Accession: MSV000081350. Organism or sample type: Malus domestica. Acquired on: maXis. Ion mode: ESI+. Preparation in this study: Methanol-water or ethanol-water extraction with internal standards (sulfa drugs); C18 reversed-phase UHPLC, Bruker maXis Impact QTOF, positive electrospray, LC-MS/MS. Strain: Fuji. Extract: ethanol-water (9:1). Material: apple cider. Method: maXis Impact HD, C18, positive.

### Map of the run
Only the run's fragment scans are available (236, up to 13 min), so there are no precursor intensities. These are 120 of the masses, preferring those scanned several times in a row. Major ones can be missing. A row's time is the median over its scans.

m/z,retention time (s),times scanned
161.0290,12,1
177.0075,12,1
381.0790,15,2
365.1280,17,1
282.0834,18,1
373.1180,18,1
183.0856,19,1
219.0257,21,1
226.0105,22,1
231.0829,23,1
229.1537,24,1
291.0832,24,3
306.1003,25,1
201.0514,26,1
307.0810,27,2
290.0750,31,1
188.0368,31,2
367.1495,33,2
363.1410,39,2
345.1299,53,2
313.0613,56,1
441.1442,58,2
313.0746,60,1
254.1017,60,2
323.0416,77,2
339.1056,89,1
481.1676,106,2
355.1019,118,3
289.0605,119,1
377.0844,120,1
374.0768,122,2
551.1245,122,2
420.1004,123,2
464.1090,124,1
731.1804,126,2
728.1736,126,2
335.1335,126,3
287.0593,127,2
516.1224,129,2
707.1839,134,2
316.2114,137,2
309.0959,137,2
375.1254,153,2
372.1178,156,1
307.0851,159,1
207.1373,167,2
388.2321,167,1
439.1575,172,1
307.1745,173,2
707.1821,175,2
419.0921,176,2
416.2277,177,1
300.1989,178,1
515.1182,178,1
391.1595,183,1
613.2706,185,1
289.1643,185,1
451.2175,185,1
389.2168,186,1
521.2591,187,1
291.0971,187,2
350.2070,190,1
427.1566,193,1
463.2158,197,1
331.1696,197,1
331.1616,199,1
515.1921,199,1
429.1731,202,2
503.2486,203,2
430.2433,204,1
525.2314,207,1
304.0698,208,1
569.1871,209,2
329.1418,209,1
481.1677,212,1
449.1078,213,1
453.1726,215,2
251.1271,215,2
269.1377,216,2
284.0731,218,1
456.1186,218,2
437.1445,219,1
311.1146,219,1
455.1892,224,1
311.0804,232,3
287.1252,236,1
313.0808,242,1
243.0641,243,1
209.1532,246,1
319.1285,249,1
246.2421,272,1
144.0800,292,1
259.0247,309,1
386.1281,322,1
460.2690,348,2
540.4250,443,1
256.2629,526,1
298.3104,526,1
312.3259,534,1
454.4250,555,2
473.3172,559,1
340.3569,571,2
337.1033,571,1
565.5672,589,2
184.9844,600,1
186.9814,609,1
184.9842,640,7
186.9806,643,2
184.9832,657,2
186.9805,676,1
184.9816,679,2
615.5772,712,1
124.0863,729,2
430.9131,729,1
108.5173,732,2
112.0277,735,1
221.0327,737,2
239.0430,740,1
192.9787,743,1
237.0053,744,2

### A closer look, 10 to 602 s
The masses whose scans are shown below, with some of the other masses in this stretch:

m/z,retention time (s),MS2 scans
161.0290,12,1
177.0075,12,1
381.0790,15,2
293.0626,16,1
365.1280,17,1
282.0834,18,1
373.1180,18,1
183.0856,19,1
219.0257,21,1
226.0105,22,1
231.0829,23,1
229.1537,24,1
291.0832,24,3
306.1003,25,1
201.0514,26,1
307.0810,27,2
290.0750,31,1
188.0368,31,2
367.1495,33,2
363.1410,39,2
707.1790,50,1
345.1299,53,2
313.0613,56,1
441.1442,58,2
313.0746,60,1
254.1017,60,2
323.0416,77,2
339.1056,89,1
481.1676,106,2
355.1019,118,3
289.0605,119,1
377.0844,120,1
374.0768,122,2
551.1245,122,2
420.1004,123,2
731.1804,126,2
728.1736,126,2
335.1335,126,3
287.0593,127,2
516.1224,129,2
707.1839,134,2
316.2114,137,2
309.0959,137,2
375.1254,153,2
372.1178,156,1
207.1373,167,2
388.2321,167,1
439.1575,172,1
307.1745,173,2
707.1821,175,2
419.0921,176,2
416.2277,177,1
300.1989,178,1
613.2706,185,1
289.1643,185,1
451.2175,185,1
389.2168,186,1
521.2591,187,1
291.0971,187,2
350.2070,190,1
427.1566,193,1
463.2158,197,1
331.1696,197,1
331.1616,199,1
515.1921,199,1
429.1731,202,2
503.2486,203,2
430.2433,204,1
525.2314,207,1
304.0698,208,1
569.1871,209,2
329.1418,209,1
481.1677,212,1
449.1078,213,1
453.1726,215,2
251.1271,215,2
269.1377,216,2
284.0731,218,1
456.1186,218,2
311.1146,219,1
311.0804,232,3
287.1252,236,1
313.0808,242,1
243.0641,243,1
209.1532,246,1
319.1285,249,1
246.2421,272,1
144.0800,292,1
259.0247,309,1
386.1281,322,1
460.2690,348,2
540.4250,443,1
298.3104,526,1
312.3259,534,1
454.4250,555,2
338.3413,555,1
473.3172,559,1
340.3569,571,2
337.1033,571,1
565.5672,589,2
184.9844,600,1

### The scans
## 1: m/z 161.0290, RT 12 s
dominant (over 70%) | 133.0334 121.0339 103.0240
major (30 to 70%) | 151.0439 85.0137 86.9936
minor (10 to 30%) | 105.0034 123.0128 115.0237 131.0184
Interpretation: Likely magnesium adduct ion: MgC4H9O5+.

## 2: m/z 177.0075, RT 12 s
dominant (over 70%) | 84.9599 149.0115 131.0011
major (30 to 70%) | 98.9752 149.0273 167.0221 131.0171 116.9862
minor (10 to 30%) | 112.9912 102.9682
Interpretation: Likely calcium adduct ion: CaC4H9O5+.

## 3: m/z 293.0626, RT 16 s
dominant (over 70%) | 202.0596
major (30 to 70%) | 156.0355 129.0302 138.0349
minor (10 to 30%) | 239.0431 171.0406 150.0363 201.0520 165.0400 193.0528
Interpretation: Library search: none. Tentative formulas, best first: C10H17N2O4S2+ 0.13.

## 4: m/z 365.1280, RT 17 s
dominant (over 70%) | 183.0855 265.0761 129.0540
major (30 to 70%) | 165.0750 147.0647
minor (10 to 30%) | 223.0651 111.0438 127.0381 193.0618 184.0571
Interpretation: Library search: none. No formula scored well.

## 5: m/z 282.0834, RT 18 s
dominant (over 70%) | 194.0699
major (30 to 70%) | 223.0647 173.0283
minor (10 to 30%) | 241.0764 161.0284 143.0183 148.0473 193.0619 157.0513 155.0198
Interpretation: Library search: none. No formula scored well.

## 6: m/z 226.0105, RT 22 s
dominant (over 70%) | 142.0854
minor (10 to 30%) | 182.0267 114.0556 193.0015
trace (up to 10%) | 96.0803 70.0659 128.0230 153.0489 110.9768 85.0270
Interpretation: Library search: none. No formula scored well. Fragments with one fitting formula: 114.0556 C5H8NO2+, 70.0659 C4H8N+.

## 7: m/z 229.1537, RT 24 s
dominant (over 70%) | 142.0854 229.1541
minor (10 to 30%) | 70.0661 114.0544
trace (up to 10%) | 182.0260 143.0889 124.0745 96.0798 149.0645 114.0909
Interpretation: Tentatively Tmap, CC(C(=O)N1CCCC1C(=O)[O-])[N+](C)(C)C (C11H21N2O3, [M]+).
Peaks: 229.1541: C11H21N2O3+ (precursor); 142.0854: C7H12NO2+; 124.0745: C7H10NO+; 114.0909: C6H12NO+; 114.0544: C5H8NO2+; 96.0798: C6H10N+; 70.0661: C4H8N+
Structure candidates for C11H20N2O3 [M]+, most likely first: Tmap, CC(C(=O)N1CCCC1C(=O)[O-])[N+](C)(C)C, p=64%; something else, p=36%

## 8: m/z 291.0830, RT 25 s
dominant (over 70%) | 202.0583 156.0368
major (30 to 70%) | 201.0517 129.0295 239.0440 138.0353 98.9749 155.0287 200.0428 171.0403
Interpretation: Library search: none. No formula scored well. Neutral losses: C6H10O5 to 129.0295.

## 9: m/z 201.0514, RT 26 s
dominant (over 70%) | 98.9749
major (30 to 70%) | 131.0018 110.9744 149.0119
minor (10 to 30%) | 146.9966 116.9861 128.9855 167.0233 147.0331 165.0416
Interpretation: Likely calcium adduct ion: CaC4H14N2O3Na+.

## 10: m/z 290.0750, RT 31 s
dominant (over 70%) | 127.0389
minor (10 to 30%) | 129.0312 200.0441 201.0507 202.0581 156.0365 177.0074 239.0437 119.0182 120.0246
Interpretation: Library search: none. No formula scored well.

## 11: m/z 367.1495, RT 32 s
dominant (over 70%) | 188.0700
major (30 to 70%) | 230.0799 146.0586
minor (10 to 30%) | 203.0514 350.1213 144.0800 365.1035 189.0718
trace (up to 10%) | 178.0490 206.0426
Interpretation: Likely formula C17H22N2O7 ([M+H]+, ion C17H23N2O7+).
Peaks: 350.1213: C17H20NO7+; 230.0799: C13H12NO3+; 206.0426: C10H8NO4+; 188.0700: C11H10NO2+; 178.0490: C9H8NO3+; 146.0586: C9H8NO+; 144.0800: C10H10N+
Structure candidates for C17H22N2O7 [M+H]+, most likely first: Tryptophan 2-C-mannoside, NC(Cc1c(C2OC(CO)C(O)C(O)C2O)[nH]c2ccccc12)C(=O)O, p=29%; 1-beta-D-Glucopyranosyl-L-tryptophan, NC(Cc1cn(C2OC(CO)C(O)C(O)C2O)c2ccccc12)C(=O)O, p=9%; NC(Cc1c[nH]c2ccccc12)C(=O)OC1C(O)OC(CO)C(O)C1O, p=4%; something else, p=58%

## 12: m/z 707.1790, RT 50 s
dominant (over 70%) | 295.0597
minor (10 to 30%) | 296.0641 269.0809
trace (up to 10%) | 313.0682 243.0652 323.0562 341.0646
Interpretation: Tentative composition C32H35O18+. Likely class: Aryltetralin lignans.
Peaks: 341.0646: C18H13O7+; 323.0562: C18H11O6+; 313.0682: C17H13O6+; 295.0597: C17H11O5+; 269.0809: C16H13O4+; 243.0652: C14H11O4+

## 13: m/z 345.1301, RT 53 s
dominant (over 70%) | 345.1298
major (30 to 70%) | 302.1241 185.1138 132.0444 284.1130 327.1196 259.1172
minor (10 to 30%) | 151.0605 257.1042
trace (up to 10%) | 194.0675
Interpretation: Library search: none. No formula scored well. Neutral losses: H2O to 327.1196, HNCO to 302.1241.

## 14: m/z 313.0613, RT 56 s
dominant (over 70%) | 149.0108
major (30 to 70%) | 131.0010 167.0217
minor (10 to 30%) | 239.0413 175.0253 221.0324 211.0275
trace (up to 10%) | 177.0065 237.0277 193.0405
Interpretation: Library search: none. Tentative formulas, best first: C11H13N4O5S+ 0.16.

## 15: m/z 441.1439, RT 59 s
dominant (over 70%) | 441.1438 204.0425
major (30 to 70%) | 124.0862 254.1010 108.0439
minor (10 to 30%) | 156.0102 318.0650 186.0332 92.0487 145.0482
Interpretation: Likely Cc1cc(C)nc(NS(=O)(=O)c2ccc(NC3OC(CO)C(O)C(O)C3O)cc2)n1 (C18H24N4O7S, [M+H]+). Likely class: Benzene and substituted derivatives.
Peaks: 441.1438: C18H25N4O7S+ (precursor); 318.0650: C12H16NO7S+ (*S(=O)(=O)c1ccc(NC2OC(CO)C(O)C(O)C2O)cc1); 254.1010: C12H16NO5+ (*c1ccc(NC2OC(CO)C(O)C(O)C2O)cc1); 156.0102: C6H6NO2S+; 145.0482: C6H9O4+; 124.0862: C6H10N3+ (*Nc1nc(C)cc(C)n1); 108.0439: C6H6NO+; 92.0487: C6H6N+
Structure candidates for C18H24N4O7S [M+H]+, most likely first: Cc1cc(C)nc(NS(=O)(=O)c2ccc(NC3OC(CO)C(O)C(O)C3O)cc2)n1, p=76%; something else, p=24%

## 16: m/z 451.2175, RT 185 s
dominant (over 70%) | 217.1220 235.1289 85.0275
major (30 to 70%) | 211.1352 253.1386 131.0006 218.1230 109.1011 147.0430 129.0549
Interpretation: Tentative composition C20H35O11+. This scan alone may not settle the call.

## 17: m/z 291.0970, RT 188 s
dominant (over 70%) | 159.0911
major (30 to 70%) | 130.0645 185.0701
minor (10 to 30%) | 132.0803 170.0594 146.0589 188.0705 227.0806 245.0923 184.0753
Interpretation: Tentatively Malonyltryptophan, O=C(O)CC(=O)NC(Cc1c[nH]c2ccccc12)C(=O)O (C14H14N2O5, [M+H]+). Likely class: Carboxylic acids and derivatives.
Peaks: 245.0923: C13H13N2O3+; 227.0806: C13H11N2O2+; 188.0705: C11H10NO2+; 185.0701: C11H9N2O+; 184.0753: C12H10NO+; 170.0594: C11H8NO+; 159.0911: C10H11N2+; 146.0589: C9H8NO+; 132.0803: C9H10N+; 130.0645: C9H8N+
Structure candidates for C14H14N2O5 [M+H]+, most likely first: Malonyltryptophan, O=C(O)CC(=O)NC(Cc1c[nH]c2ccccc12)C(=O)O, p=67%; something else, p=33%

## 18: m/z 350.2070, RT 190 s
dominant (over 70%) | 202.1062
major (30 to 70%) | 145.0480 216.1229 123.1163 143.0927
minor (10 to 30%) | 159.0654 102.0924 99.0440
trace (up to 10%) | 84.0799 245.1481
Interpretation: Likely formula C18H27N3O4 ([M+H]+, ion C18H28N3O4+). This scan alone may not settle the call.
Peaks: 245.1481: C11H21N2O4+; 216.1229: C10H18NO4+; 202.1062: C9H16NO4+; 159.0654: C7H11O4+; 123.1163: C9H15+; 99.0440: C5H7O2+; 84.0799: C5H10N+

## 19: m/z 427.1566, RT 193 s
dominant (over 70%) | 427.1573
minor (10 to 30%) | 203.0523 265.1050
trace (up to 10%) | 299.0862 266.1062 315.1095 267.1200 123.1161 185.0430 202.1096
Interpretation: Likely formula C18H28O10 ([M+Na]+, ion C18H28NaO10+). This scan alone may not settle the call.
Peaks: 427.1573: C18H28NaO10+ (precursor); 203.0523: C6H12NaO6+; 185.0430: C8H9O5+; 123.1161: C9H15+

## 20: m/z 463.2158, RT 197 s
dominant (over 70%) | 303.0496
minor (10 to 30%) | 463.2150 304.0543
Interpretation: Composition C19H36NaO11+; not identified further. This scan alone may not settle the call. Much of the strong signal is not assigned to this ion.

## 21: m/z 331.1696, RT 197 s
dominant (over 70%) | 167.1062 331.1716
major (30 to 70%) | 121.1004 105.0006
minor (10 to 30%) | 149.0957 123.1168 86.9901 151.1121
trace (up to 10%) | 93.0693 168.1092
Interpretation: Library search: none. Tentative formulas, best first: C15H27N2O4S+ 0.14. Fragments with one fitting formula: 151.1121 C10H15O+, 123.1168 C9H15+, 121.1004 C9H13+, 93.0693 C7H9+.

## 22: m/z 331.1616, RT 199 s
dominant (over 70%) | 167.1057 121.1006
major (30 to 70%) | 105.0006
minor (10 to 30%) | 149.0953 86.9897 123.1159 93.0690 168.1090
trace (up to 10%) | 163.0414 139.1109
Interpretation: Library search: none. No formula scored well. Fragments with one fitting formula: 123.1159 C9H15+, 121.1006 C9H13+.

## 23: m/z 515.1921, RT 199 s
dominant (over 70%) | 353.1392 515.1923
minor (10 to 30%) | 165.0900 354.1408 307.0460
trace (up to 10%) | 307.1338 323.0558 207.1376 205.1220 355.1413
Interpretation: Tentative composition C22H36NaO10S+.
Peaks: 515.1923: C22H36NaO10S+ (precursor); 353.1392: C16H26NaO5S+; 323.0558: C13H16NaO6S+; 207.1376: C13H19O2+; 205.1220: C13H17O2+; 165.0900: C10H13O2+

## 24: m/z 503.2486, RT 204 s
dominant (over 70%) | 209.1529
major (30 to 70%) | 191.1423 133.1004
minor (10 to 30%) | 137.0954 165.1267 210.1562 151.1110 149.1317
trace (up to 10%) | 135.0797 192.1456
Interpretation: [M+H]+ of C24H38O11; a weak lead is CC1=C(C=CC(C)OC2OC(COC3OCC(O)C(O)C3O)C(O)C(O)C2O)C(C)(C)CC(=O)C1 or something close to it. Likely class: Fatty Acyls.
Peaks: 209.1529: C13H21O2+; 191.1423: C13H19O+; 165.1267: C11H17O+; 151.1110: C10H15O+; 149.1317: C11H17+; 137.0954: C9H13O+; 135.0797: C9H11O+; 133.1004: C10H13+
Structure candidates for C24H38O11 [M+H]+, most likely first: CC1=C(C=CC(C)OC2OC(COC3OCC(O)C(O)C3O)C(O)C(O)C2O)C(C)(C)CC(=O)C1, p=25%; CC1=CC(=O)CC(C)(C)C1C=CC(C)OC1OC(COC2OC(CO)C(O)C2O)C(O)C(O)C1O, p=7%; CC1=C(C=CC(C)OC2OC(CO)C(O)C(O)C2OC2OCC(O)(CO)C2O)C(C)(C)CC(=O)C1, p=5%; 3-Oxo-alpha-ionol 9-[apiosyl-(1->6)-glucoside], CC1=CC(=O)CC(C)(C)C1C=CC(C)OC1OC(COC2OCC(O)(CO)C2O)C(O)C(O)C1O, p=3%; something else, p=60%

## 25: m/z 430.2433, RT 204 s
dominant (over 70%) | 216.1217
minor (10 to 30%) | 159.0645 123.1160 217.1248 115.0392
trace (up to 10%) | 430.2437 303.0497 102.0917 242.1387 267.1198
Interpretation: Likely COC(=O)CCC(=O)OCCN1C(C)(C)CC(OC(=O)CCC(=O)OC)CC1(C)C (C21H35NO8, [M+H]+). Likely class: Carboxylic acids and derivatives.
Peaks: 430.2437: C21H36NO8+ (precursor); 267.1198: C14H19O5+; 242.1387: C12H20NO4+; 216.1217: C10H18NO4+; 159.0645: C7H11O4+ (*CCOC(=O)CCC(=O)OC); 123.1160: C9H15+; 115.0392: C5H7O3+ (*C(=O)CCC(=O)OC); 102.0917: C5H12NO+
Structure candidates for C21H35NO8 [M+H]+, most likely first: COC(=O)CCC(=O)OCCN1C(C)(C)CC(OC(=O)CCC(=O)OC)CC1(C)C, p=77%; something else, p=23%

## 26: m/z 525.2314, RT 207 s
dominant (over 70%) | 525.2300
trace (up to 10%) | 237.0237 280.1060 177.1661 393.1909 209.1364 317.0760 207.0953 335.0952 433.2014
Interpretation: Comes out with scan 24, and the two masses fit one molecule, C24H38O11, as [M+H]+ there and [M+Na]+ here. The ion is then C24H38NaO11+.
Peaks: 525.2300: C24H38NaO11+ (precursor); 433.2014: C18H34NaO10+; 393.1909: C21H29O7+; 237.0237: C7H9O9+; 209.1364: C9H21O5+
Structure candidates for C24H38O11 [M+Na]+, most likely first: CC1=C(C=CC(C)OC2OC(COC3OCC(O)C(O)C3O)C(O)C(O)C2O)C(C)(C)CC(=O)C1, p=11%; CC(=O)C=CC1=C(C)CC(OC2OC(COC3OCC(O)(CO)C3O)C(O)C(O)C2O)CC1(C)C, p=3%; CC(=O)C=CC1=C(C)C(OC2OC(COC3OC(CO)C(O)C3O)C(O)C(O)C2O)CCC1(C)C, p=3%; something else, p=83%

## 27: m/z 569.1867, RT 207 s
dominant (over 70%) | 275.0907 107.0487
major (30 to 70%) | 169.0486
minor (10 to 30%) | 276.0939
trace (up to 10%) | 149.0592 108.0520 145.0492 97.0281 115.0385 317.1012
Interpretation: Likely formula C26H32O14 ([M+H]+, ion C26H33O14+). Likely class: Flavonoids.
Peaks: 317.1012: C17H17O6+; 275.0907: C15H15O5+; 169.0486: C8H9O4+; 149.0592: C9H9O2+; 145.0492: C6H9O4+; 115.0385: C5H7O3+; 107.0487: C7H7O+; 97.0281: C5H5O2+

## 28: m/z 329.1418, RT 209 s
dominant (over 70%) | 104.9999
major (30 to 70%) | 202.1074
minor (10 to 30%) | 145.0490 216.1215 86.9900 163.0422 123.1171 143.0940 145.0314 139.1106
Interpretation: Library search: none. No formula scored well. Fragments with one fitting formula: 123.1171 C9H15+.

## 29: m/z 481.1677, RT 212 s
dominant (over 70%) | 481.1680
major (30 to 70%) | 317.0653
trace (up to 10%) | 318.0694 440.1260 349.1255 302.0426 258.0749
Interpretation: Composition C21H30NaO11+; not identified further. This scan alone may not settle the call.

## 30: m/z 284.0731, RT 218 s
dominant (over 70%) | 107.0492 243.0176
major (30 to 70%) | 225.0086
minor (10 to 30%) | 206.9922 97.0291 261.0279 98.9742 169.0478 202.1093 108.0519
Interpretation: Likely metal adduct ion.

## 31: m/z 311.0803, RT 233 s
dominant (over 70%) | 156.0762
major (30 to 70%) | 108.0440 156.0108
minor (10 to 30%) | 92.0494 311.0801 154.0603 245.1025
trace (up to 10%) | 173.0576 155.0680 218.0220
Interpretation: Likely Sulfadimethoxine, COc1cc(NS(=O)(=O)c2ccc(N)cc2)nc(OC)n1 (C12H14N4O4S, [M+H]+). Likely class: Benzene and substituted derivatives.
Peaks: 311.0801: C12H15N4O4S+ (precursor); 245.1025: C12H13N4O2+; 218.0220: C6H8N3O4S+ (*S(=O)(=O)Nc1cc(OC)nc(OC)n1); 156.0762: C6H10N3O2+ (*Nc1cc(OC)nc(OC)n1); 156.0108: C6H6NO2S+ (*S(=O)(=O)c1ccc(N)cc1); 154.0603: C6H8N3O2+ (*Nc1cc(OC)nc(OC)n1); 108.0440: C6H6NO+; 92.0494: C6H6N+ (*c1ccc(N)cc1)
Structure candidates for C12H14N4O4S [M+H]+, most likely first: Sulfadimethoxine, COc1cc(NS(=O)(=O)c2ccc(N)cc2)nc(OC)n1, p=79%; sulphamoprine, COc1cc(OC)nc(NS(=O)(=O)c2ccc(N)cc2)n1, p=9%; Sulfadoxine, COc1ncnc(NS(=O)(=O)c2ccc(N)cc2)c1OC, p=5%; something else, p=7%

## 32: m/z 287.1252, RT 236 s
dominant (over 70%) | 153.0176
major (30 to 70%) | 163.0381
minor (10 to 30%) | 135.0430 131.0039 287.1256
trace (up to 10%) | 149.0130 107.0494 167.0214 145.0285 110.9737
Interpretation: Likely calcium adduct ion: CaC9H24N2O4Na+.

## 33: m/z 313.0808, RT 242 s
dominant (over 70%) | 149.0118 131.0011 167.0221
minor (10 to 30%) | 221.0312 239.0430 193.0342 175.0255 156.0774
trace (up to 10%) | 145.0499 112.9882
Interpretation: Likely metal adduct ion.

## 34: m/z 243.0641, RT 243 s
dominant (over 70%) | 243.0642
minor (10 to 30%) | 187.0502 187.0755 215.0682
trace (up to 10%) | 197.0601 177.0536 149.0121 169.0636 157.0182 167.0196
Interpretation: Likely formula C14H10O4 ([M+H]+, ion C14H11O4+).
Peaks: 243.0642: C14H11O4+ (precursor); 215.0682: C13H11O3+; 197.0601: C13H9O2+; 187.0755: C12H11O2+; 177.0536: C10H9O3+; 169.0636: C12H9O+

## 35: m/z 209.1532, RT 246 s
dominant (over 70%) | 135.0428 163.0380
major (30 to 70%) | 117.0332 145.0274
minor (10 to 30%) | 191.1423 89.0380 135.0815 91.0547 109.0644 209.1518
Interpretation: Likely formula C13H20O2 ([M+H]+, ion C13H21O2+). Much of the strong signal is not assigned to this ion.

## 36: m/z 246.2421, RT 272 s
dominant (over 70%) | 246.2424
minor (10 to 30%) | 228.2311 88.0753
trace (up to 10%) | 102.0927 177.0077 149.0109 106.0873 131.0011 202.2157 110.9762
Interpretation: Composition C14H32NO2+; not identified further. This scan alone may not settle the call.

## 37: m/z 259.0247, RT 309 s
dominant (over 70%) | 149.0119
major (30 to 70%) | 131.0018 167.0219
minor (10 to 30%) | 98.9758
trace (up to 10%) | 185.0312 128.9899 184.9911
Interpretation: Likely metal adduct ion.

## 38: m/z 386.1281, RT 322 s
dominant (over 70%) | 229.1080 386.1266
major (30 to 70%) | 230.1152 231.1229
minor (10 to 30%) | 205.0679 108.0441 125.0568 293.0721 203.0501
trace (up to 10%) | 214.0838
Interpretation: Likely formula C18H19N5O3S ([M+H]+, ion C18H20N5O3S+).
Peaks: 386.1266: C18H20N5O3S+ (precursor); 293.0721: C17H13N2OS+; 231.1229: C12H15N4O+; 229.1080: C12H13N4O+; 205.0679: C12H13OS+; 203.0501: C10H9N3S+•; 125.0568: C5H7N3O+•; 108.0441: C6H6NO+

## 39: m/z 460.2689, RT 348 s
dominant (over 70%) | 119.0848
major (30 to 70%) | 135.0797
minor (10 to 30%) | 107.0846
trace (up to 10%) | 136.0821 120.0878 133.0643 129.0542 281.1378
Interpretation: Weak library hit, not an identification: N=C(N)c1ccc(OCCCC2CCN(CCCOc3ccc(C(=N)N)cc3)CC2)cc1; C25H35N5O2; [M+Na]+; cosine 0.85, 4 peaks. No formula scored well. Fragments with one fitting formula: 119.0848 C9H11+.

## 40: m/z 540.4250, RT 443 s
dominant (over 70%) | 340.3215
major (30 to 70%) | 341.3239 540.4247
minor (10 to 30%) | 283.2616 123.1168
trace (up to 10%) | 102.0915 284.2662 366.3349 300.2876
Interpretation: Likely formula C31H57NO6 ([M+H]+, ion C31H58NO6+). Likely class: Fatty Acyls.
Peaks: 540.4247: C31H58NO6+ (precursor); 366.3349: C23H44NO2+; 340.3215: C21H42NO2+; 300.2876: C18H38NO2+; 283.2616: C18H35O2+; 123.1168: C9H15+; 102.0915: C5H12NO+
Structure candidates for C31H57NO6 [M+H]+, most likely first: CCCCCCCCCCCCCCCC(=O)OCCN1C(C)(C)CC(OC(=O)CCC(=O)O)CC1(C)C (in silico), p=23%; something else, p=77%

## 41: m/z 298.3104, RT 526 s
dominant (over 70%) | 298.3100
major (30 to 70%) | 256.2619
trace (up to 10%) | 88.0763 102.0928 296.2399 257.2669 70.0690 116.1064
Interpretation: Likely formula C19H39NO ([M+H]+, ion C19H40NO+). Likely class: Fatty Acyls.
Peaks: 298.3100: C19H40NO+ (precursor); 256.2619: C16H34NO+; 116.1064: C6H14NO+; 88.0763: C4H10NO+
Structure candidates for C19H39NO [M+H]+, most likely first: Hexadecanoic acid propylamide, CCCCCCCCCCCCCCCC(=O)NCCC, p=15%; Palmitoylisopropylamide, CCCCCCCCCCCCCCCC(=O)NC(C)C, p=9%; something else, p=76%

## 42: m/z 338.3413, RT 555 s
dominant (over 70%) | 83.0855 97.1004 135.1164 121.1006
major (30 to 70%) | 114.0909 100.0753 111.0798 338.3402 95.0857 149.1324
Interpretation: Likely formula C22H43NO ([M+H]+, ion C22H44NO+).
Peaks: 338.3402: C22H44NO+ (precursor); 149.1324: C11H17+; 135.1164: C10H15+; 121.1006: C9H13+; 114.0909: C6H12NO+; 111.0798: C7H11O+; 100.0753: C5H10NO+; 97.1004: C7H13+; 95.0857: C7H11+; 83.0855: C6H11+

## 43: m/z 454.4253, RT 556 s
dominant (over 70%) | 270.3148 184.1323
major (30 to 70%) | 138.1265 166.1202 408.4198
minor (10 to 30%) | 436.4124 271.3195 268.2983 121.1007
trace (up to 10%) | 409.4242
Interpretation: [M+H]+ of C28H55NO3; a weak lead is 10-(octadecylamino)-10-oxodecanoic acid, CCCCCCCCCCCCCCCCCCNC(=O)CCCCCCCCC(=O)O or something close to it.
Peaks: 436.4124: C28H54NO2+; 408.4198: C27H54NO+; 270.3148: C18H40N+; 268.2983: C18H38N+; 184.1323: C10H18NO2+; 138.1265: C9H16N+; 121.1007: C9H13+

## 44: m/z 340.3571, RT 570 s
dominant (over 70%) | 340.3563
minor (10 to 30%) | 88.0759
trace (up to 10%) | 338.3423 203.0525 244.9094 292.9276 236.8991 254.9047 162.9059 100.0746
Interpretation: Composition C22H46NO+; not identified further. This scan alone may not settle the call.
Peaks: 340.3563: C22H46NO+ (precursor); 100.0746: C5H10NO+; 88.0759: C4H10NO+
Structure candidates for C22H45NO [M+H]+, most likely first: Docosanamide, CCCCCCCCCCCCCCCCCCCCCC(N)=O, p=15%; 4-octadecylmorpholine, CCCCCCCCCCCCCCCCCCN1CCOCC1, p=4%; 4-(16-methylheptadecyl)morpholine, CC(C)CCCCCCCCCCCCCCCN1CCOCC1, p=3%; something else, p=78%

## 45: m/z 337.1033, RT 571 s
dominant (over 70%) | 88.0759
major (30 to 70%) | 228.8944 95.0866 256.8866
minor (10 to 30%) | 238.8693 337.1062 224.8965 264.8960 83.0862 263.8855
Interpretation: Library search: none. No formula scored well. Fragments with one fitting formula: 88.0759 C4H10NO+, 83.0862 C6H11+.

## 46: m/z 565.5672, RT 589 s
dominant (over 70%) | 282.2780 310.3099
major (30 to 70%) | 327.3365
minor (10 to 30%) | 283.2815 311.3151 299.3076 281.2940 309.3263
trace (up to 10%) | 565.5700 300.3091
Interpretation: Likely N-[2-(hexadecanoylamino)ethyl]octadecanamide, CCCCCCCCCCCCCCCCCC(=O)NCCNC(=O)CCCCCCCCCCCCCCC or a close isomer (C36H72N2O2, [M+H]+). Likely class: Fatty Acyls.
Peaks: 565.5700: C36H73N2O2+ (precursor); 327.3365: C20H43N2O+; 310.3099: C20H40NO+; 309.3263: C20H41N2+; 282.2780: C18H36NO+; 281.2940: C18H37N2+

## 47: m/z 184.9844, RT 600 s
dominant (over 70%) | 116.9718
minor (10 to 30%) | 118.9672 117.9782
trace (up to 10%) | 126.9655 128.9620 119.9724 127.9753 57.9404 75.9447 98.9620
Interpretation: Likely inorganic or metal-containing ion.

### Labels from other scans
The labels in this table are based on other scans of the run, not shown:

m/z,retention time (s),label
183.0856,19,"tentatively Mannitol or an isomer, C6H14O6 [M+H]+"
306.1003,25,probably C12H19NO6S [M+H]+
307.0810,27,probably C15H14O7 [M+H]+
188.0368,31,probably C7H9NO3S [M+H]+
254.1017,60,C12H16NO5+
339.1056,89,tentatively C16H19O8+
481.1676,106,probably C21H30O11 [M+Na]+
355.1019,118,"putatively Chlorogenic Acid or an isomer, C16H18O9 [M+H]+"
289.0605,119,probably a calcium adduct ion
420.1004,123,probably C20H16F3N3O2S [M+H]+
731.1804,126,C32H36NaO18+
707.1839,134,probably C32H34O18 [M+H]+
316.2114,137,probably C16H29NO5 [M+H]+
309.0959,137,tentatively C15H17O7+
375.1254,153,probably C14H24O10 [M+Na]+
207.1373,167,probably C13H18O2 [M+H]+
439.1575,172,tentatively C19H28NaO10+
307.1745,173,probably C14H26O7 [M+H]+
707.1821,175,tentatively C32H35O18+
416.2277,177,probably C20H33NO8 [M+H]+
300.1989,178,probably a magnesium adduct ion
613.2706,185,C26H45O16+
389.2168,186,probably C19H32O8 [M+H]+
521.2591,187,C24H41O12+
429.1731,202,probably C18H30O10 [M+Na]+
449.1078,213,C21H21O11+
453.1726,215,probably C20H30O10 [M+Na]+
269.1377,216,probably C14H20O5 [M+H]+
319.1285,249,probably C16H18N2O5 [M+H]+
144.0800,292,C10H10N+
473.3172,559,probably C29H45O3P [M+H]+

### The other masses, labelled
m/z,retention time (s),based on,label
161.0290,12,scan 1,probably a magnesium adduct ion
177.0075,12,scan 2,probably a calcium adduct ion
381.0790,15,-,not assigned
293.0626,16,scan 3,not assigned
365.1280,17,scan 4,not assigned
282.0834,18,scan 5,not assigned
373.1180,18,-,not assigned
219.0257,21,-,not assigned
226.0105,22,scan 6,not assigned
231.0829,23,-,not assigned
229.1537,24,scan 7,"tentatively Tmap, C11H21N2O3 [M]+"
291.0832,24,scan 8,not assigned
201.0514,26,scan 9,probably a calcium adduct ion
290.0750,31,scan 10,not assigned
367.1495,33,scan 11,probably C17H22N2O7 [M+H]+
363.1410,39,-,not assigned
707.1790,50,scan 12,tentatively C32H35O18+
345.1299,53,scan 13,not assigned
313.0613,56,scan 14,not assigned
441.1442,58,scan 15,"likely Cc1cc(C)nc(NS(=O)(=O)c2ccc(NC3OC(CO)C(O)C(O)C3O)cc2)n1, C18H24N4O7S [M+H]+"
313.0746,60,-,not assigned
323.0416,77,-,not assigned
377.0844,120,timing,probably [M+Na]+ of the molecule that gives 355.1019 (putatively Chlorogenic Acid or an isomer)
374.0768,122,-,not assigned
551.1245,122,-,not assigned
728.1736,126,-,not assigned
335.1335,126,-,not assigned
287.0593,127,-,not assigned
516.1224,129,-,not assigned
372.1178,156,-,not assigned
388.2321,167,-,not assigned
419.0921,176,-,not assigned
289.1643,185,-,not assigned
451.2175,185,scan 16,tentatively C20H35O11+
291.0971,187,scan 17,"tentatively Malonyltryptophan, C14H14N2O5 [M+H]+"
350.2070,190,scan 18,probably C18H27N3O4 [M+H]+
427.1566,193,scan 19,probably C18H28O10 [M+Na]+
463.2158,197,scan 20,probably C19H36NaO11+ (the spectrum may be mixed)
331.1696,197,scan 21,not assigned
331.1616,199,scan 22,not assigned
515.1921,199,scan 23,tentatively C22H36NaO10S+
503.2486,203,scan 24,"tentatively CC1=C(C=CC(C)OC2OC(COC3OCC(O)C(O)C3O)C(O)C(O)C2O)C(C)(C)CC(=O)C1 or an isomer, C24H38O11 [M+H]+"
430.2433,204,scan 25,"likely COC(=O)CCC(=O)OCCN1C(C)(C)CC(OC(=O)CCC(=O)OC)CC1(C)C, C21H35NO8 [M+H]+, usually a lab contaminant"
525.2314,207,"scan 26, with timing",probably [M+Na]+ of the molecule that gives 503.2486 (C24H38O11)
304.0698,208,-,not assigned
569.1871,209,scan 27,probably C26H32O14 [M+H]+
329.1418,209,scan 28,not assigned
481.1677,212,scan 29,probably C21H30NaO11+
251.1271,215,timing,probably [M+H-H2O]+ of the molecule that gives 269.1377 (C14H20O5)
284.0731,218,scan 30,probably a metal adduct ion
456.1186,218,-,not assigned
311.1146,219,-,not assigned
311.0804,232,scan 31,"likely Sulfadimethoxine, C12H14N4O4S [M+H]+, often an added standard"
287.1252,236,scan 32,probably a calcium adduct ion
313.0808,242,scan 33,probably a metal adduct ion
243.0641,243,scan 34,probably C14H10O4 [M+H]+
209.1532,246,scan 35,probably C13H20O2 [M+H]+ (the spectrum may be mixed)
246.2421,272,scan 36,probably C14H32NO2+
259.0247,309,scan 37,probably a metal adduct ion
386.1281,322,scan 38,probably C18H19N5O3S [M+H]+
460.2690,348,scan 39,not assigned
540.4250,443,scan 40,probably C31H57NO6 [M+H]+
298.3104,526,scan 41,probably C19H39NO [M+H]+
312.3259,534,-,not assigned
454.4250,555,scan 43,"tentatively 10-(octadecylamino)-10-oxodecanoic acid or an isomer, C28H55NO3 [M+H]+, usually a lab contaminant"
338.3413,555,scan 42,probably C22H43NO [M+H]+
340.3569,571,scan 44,probably C22H46NO+
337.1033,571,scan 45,not assigned
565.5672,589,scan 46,"likely N-[2-(hexadecanoylamino)ethyl]octadecanamide or an isomer, C36H72N2O2 [M+H]+, usually a lab contaminant"
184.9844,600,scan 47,probably an inorganic or metal-containing ion

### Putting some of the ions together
- At 118 s, 2 masses probably come from one molecule, putatively Chlorogenic Acid or an isomer (C16H18O9): 355.1019 [M+H]+ and 377.0844 [M+Na]+.
- At 203 s, 2 masses probably come from one molecule, tentatively CC1=C(C=CC(C)OC2OC(COC3OCC(O)C(O)C3O)C(O)C(O)C2O)C(C)(C)CC(=O)C1 or an isomer (C24H38O11): 503.2486 [M+H]+ and 525.2314 [M+Na]+.
- At 216 s, 2 masses probably come from one molecule, C14H20O5: 269.1377 [M+H]+ and 251.1271 [M+H-H2O]+.